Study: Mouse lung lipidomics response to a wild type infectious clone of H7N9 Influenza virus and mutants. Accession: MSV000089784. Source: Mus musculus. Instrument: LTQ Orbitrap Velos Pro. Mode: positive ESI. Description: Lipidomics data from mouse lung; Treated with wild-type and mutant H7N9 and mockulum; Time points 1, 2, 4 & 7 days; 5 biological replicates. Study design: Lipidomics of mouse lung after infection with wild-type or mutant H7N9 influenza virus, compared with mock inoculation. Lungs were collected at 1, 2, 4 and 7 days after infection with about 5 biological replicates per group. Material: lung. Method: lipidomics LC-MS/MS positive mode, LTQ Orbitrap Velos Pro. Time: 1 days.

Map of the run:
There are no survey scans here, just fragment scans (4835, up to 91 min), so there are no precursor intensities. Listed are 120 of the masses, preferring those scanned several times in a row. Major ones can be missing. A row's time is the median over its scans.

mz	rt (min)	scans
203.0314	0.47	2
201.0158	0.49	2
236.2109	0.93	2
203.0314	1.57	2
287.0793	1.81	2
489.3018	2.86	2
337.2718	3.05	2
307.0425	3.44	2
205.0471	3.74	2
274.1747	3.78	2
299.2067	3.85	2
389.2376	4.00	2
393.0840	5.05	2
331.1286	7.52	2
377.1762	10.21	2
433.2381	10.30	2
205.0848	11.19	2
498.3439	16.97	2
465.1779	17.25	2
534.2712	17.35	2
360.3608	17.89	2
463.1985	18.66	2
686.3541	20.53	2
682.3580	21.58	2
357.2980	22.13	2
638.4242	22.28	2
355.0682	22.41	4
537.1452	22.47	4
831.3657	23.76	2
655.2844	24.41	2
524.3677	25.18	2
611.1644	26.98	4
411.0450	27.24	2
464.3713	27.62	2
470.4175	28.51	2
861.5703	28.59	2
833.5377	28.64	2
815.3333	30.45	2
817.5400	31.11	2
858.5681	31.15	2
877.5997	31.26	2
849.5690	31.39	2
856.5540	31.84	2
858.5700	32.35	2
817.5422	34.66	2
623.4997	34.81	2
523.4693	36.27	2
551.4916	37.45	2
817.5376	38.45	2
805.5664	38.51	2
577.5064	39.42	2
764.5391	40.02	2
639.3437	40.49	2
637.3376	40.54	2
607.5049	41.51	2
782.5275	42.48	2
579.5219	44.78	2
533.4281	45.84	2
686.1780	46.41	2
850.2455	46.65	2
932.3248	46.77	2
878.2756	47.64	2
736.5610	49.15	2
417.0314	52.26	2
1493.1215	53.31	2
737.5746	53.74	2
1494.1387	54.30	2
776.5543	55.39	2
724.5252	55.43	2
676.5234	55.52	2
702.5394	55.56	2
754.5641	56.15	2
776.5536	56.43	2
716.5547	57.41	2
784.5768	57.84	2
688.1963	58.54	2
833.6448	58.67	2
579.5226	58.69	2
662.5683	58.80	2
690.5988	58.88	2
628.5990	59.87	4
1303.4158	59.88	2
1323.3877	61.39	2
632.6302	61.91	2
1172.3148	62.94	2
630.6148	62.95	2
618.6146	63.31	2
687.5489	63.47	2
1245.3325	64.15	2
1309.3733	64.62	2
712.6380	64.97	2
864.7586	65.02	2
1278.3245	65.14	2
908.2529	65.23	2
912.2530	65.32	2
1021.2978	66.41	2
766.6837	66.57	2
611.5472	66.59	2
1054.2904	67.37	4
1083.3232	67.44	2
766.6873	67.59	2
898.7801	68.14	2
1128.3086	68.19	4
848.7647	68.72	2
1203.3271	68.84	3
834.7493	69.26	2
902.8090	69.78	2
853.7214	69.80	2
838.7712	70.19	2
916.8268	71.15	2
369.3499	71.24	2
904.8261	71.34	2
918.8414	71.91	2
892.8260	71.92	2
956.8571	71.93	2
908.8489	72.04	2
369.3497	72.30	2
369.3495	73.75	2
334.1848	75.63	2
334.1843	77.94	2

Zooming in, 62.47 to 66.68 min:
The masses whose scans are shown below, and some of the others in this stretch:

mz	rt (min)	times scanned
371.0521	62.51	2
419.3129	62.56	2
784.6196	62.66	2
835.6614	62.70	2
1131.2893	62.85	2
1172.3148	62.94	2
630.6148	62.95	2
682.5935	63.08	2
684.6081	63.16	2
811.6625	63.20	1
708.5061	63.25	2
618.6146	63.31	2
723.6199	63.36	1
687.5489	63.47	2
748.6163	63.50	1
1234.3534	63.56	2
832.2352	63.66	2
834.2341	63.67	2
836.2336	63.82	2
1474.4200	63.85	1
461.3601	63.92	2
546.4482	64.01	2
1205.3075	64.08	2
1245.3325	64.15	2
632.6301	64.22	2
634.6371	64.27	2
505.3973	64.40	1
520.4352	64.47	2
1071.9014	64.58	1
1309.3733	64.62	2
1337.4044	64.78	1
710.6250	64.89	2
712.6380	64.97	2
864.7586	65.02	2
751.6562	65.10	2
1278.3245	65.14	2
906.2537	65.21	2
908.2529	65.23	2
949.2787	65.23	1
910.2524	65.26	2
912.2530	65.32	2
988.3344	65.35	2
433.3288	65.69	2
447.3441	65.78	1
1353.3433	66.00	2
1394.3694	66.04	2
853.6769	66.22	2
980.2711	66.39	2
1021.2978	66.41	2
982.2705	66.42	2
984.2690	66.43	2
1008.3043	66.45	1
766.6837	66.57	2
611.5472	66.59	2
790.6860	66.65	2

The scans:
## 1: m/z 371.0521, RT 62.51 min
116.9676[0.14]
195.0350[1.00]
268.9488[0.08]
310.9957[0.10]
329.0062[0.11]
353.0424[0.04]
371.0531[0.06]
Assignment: Likely metal adduct ion. Confidence 0.78.

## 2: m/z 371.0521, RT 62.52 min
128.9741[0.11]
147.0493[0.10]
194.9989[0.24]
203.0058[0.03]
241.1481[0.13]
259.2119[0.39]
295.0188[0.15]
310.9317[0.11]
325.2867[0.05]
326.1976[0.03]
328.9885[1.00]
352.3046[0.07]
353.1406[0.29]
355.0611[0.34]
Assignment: Likely metal adduct ion. A better scan would help confirm this. Confidence 0.76.

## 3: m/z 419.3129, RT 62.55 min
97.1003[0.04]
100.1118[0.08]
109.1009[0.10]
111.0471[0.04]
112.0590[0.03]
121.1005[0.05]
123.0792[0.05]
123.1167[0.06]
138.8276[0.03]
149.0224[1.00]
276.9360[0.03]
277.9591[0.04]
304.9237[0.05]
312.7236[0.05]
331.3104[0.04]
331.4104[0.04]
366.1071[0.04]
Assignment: Ion C26H43O4+, likely [M+H]+ of C26H42O4; structure open. Confidence 0.81.
Chance of each structure for C26H42O4 [M+H]+: Diisononyl phthalate, CC(C)CCCCCCOC(=O)c1ccccc1C(=O)OCCCCCCC(C)C, p=0.08 | Octyl decyl phthalate, CCCCCCCCCCOC(=O)c1ccccc1C(=O)OCCCCCCCC, p=0.05 | 1-O-dodecyl 2-O-(4-methylpentyl) benzene-1,2-dicarboxylate, CCCCCCCCCCCCOC(=O)c1ccccc1C(=O)OCCCC(C)C, p=0.03 | Dinonyl phthalate, CCCCCCCCCOC(=O)c1ccccc1C(=O)OCCCCCCCCC, p=0.03 | other, p=0.81
Fragment ions: 97.1003 C7H13+ | 109.1009 C8H13+ | 121.1005 C9H13+ | 123.0792 C8H11O+ | 123.1167 C9H15+ | 149.0224 C8H5O3+

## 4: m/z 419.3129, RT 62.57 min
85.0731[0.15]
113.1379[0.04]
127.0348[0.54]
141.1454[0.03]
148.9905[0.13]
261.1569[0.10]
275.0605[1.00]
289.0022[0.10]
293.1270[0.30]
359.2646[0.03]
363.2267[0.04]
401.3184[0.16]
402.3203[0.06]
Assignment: Composition C26H43O4+; not identified further. A better scan would help confirm this. Some main peaks are unassigned, so the spectrum may be mixed.

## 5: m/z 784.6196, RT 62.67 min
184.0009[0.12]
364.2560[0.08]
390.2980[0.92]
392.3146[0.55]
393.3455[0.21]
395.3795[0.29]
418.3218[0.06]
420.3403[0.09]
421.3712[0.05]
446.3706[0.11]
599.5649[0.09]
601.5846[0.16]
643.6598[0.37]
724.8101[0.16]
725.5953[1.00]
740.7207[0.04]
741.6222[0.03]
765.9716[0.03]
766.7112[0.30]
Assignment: Composition C45H87NO7P+; not identified further. A better scan would help confirm this. Confidence 0.95.
Fragment ions: 390.2980 C24H40NO3+ | 392.3146 C24H42NO3+

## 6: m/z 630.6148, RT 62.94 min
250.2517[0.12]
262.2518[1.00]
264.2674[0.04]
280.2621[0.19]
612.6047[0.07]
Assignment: Tentatively the lipid Cer 42:2;O2 (C42H81NO3, [M+H-H2O]+). Confidence 0.65.
Fragment ions: 250.2517 C17H32N+ | 262.2518 C18H32N+ | 280.2621 C18H34NO+ | 612.6047 C42H78NO+

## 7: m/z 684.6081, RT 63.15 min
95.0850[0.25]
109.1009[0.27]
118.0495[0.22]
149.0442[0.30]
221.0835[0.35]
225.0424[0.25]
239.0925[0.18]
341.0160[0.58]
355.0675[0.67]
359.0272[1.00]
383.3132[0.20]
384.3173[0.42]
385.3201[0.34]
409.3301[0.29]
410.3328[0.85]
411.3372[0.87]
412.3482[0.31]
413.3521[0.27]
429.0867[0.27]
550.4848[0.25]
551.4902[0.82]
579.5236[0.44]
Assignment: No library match. Formula: undetermined. By mass alone: 118.0495 C4H8NO3+, 109.1009 C8H13+, 95.0850 C7H11+.

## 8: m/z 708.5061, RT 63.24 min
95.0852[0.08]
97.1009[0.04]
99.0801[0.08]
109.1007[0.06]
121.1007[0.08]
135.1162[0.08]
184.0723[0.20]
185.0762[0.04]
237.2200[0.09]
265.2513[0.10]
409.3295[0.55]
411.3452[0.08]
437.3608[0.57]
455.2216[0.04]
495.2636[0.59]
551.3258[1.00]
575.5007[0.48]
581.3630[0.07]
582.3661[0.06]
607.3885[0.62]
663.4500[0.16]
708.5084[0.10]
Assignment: Best ion formula, uncertain: C49H67NNaO+. Confidence 0.60.
Fragment ions: 95.0852 C7H11+ | 97.1009 C7H13+ | 99.0801 C6H11O+ | 109.1007 C8H13+ | 121.1007 C9H13+ | 135.1162 C10H15+ | 237.2200 C16H29O+ | 265.2513 C18H33O+ | 409.3295 C26H44NNaO+• | 437.3608 C28H48NNaO+• | 495.2636 C35H36NaO+ | 551.3258 C39H44NaO+ | 582.3661 C40H49NNaO+ | 607.3885 C43H52NaO+ | 663.4500 C47H60NaO+ | 708.5084 precursor

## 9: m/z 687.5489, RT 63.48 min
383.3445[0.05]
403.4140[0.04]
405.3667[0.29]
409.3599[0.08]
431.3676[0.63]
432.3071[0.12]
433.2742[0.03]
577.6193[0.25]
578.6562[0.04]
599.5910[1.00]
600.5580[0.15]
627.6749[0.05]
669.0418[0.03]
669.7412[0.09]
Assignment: Composition C41H76NaO6+; not identified further. A better scan would help confirm this.

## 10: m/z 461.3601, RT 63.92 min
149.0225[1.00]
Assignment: Best ion formula, uncertain: C29H49O4+. Confidence 0.72.
Fragment ions: 149.0225 C8H5O3+

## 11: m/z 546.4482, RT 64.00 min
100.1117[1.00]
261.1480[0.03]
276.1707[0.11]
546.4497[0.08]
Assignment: Best ion formula, uncertain: C34H60NO4+. A better scan would help confirm this. Confidence 0.74.
Fragment ions: 100.1117 C6H14N+ | 276.1707 C17H24O3+• | 546.4497 precursor

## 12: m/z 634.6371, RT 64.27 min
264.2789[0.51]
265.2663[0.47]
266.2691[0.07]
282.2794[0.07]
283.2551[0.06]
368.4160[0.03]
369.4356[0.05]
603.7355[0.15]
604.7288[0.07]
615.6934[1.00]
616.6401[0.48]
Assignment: Best ion formula, uncertain: C42H82NO2+. The selected precursor is its M+2 isotope peak.

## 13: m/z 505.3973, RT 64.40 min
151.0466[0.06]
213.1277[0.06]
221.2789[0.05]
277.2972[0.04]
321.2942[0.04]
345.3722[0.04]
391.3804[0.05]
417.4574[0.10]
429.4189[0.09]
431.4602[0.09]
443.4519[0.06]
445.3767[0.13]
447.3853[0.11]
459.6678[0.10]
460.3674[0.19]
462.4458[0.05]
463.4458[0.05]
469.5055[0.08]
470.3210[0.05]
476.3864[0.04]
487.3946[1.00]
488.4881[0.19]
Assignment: Best ion formula, uncertain: C30H53N2O4+.

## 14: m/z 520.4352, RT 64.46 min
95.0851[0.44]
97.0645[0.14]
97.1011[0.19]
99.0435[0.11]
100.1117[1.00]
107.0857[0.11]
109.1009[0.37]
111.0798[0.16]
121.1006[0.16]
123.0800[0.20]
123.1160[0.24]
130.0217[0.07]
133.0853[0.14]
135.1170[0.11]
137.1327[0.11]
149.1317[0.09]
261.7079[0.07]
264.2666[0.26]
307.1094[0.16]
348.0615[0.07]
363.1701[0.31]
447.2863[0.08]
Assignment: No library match. Formula candidates: C29H62NO4S+ 0.11. By mass alone: 149.1317 C11H17+, 133.0853 C6H13O3+, 123.1160 C9H15+, 123.0800 C8H11O+, 121.1006 C9H13+, 111.0798 C7H11O+, 109.1009 C8H13+, 107.0857 C8H11+, 100.1117 C6H14N+, 99.0435 C5H7O2+, 97.1011 C7H13+, 97.0645 C6H9O+, 95.0851 C7H11+.

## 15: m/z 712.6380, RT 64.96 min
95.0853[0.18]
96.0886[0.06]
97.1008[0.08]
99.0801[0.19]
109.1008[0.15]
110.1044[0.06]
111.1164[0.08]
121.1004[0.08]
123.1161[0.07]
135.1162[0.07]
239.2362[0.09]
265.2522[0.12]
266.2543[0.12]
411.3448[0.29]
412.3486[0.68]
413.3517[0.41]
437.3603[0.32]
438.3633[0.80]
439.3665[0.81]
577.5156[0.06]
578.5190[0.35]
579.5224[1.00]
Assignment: Best ion formula, uncertain: C43H86NO6+.

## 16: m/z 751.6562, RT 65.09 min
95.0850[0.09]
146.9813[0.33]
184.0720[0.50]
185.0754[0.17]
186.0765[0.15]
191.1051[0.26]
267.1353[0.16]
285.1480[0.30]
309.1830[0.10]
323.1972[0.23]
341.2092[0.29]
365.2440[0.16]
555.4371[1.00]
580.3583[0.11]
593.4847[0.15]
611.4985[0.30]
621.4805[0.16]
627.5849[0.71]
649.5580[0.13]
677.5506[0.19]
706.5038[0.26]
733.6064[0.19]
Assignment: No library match. Formula: undetermined. By mass alone: 95.0850 C7H11+.

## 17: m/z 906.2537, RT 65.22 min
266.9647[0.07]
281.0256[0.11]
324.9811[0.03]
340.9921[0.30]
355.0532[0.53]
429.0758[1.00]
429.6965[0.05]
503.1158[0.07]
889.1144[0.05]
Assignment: Likely siloxane background ion. A better scan would help confirm this. Confidence 0.93.

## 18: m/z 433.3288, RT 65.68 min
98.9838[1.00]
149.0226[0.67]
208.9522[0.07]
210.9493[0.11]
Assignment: Best ion formula, uncertain: C27H45O4+. Some main peaks are unassigned, so the spectrum may be mixed.

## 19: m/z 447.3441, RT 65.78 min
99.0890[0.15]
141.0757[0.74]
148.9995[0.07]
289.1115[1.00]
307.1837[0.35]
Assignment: Best ion formula, uncertain: C28H47O4+. Some main peaks are unassigned, so the spectrum may be mixed.

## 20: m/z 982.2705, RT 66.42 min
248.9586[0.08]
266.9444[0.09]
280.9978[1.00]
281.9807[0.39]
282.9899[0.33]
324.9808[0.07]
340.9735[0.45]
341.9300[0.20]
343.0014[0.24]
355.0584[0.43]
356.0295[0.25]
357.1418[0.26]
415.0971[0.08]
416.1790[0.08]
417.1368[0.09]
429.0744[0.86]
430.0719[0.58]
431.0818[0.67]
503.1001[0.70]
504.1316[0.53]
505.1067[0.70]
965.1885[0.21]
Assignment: Likely siloxane background ion. A better scan would help confirm this. Confidence 0.93.

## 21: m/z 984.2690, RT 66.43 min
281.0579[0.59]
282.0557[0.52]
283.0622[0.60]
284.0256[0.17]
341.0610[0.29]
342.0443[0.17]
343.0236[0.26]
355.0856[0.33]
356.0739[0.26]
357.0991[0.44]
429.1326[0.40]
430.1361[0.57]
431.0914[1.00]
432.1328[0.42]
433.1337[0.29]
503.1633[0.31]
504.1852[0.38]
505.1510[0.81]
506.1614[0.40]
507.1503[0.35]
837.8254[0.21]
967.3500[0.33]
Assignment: Likely siloxane background ion. A better scan would help confirm this. Confidence 0.93.

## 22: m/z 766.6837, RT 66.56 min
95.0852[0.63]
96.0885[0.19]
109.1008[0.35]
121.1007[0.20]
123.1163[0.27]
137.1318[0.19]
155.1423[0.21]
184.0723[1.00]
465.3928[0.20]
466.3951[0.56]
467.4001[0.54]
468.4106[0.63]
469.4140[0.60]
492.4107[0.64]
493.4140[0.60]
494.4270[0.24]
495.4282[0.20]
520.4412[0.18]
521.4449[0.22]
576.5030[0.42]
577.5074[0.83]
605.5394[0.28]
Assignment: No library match. Formula: undetermined. By mass alone: 155.1423 C10H19O+, 137.1318 C10H17+, 123.1163 C9H15+, 121.1007 C9H13+, 109.1008 C8H13+, 95.0852 C7H11+.

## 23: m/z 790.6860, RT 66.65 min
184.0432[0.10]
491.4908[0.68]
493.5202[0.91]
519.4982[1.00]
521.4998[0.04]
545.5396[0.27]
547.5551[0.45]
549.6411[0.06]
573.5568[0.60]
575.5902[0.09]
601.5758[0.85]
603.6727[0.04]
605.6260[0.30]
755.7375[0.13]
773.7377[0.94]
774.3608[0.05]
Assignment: Composition C49H92NO6+; not identified further. A better scan would help confirm this. Confidence 0.97.
Fragment ions: 573.5568 C39H73O2+ | 601.5758 C37H77O5+

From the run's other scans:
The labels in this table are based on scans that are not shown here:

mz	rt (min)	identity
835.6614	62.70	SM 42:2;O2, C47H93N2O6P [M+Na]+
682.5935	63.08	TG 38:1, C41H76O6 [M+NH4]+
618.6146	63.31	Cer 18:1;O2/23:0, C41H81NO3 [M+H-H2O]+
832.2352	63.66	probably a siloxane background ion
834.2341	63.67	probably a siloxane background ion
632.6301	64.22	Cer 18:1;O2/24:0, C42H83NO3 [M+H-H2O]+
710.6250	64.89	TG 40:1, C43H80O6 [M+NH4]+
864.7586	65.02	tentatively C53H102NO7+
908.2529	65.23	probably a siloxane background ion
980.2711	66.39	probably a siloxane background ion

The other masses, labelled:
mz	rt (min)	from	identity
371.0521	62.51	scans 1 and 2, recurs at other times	probably a metal adduct ion (perhaps background, or a peak's tail)
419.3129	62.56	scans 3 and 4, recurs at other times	probably C26H42O4 [M+H]+ (perhaps background, or a peak's tail)
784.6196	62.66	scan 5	probably C45H87NO7P+
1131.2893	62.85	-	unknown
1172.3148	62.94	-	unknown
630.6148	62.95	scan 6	tentatively Cer 42:2;O2, C42H81NO3 [M+H-H2O]+
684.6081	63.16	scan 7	unknown
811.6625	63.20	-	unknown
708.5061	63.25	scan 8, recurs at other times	tentatively C49H67NNaO+ (perhaps background, or a peak's tail)
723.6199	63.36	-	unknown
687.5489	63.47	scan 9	probably C41H76NaO6+
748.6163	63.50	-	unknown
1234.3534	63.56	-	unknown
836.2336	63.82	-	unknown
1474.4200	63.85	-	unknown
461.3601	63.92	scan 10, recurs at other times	tentatively C29H49O4+ (perhaps background, or a peak's tail)
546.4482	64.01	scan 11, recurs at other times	tentatively C34H60NO4+ (perhaps background, or a peak's tail)
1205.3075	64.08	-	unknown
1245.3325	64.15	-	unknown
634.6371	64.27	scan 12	perhaps an isotope peak of C42H82NO2+
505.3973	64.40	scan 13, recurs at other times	tentatively C30H53N2O4+ (perhaps background, or a peak's tail)
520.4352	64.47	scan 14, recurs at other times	unknown (perhaps background, or a peak's tail)
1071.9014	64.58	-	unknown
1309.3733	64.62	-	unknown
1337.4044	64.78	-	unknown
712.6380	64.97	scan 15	tentatively C43H86NO6+
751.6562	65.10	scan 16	unknown
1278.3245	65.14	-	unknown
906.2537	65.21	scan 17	probably a siloxane background ion
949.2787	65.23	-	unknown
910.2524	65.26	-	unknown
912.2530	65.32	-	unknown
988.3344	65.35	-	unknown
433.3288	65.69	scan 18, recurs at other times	tentatively C27H45O4+ (the spectrum may be mixed) (perhaps background, or a peak's tail)
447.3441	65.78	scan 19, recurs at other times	tentatively C28H47O4+ (the spectrum may be mixed) (perhaps background, or a peak's tail)
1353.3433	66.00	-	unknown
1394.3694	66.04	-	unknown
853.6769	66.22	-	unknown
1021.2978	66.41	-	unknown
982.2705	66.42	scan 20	probably a siloxane background ion
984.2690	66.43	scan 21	probably a siloxane background ion
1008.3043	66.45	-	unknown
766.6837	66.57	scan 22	unknown
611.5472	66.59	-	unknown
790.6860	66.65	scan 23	probably C49H92NO6+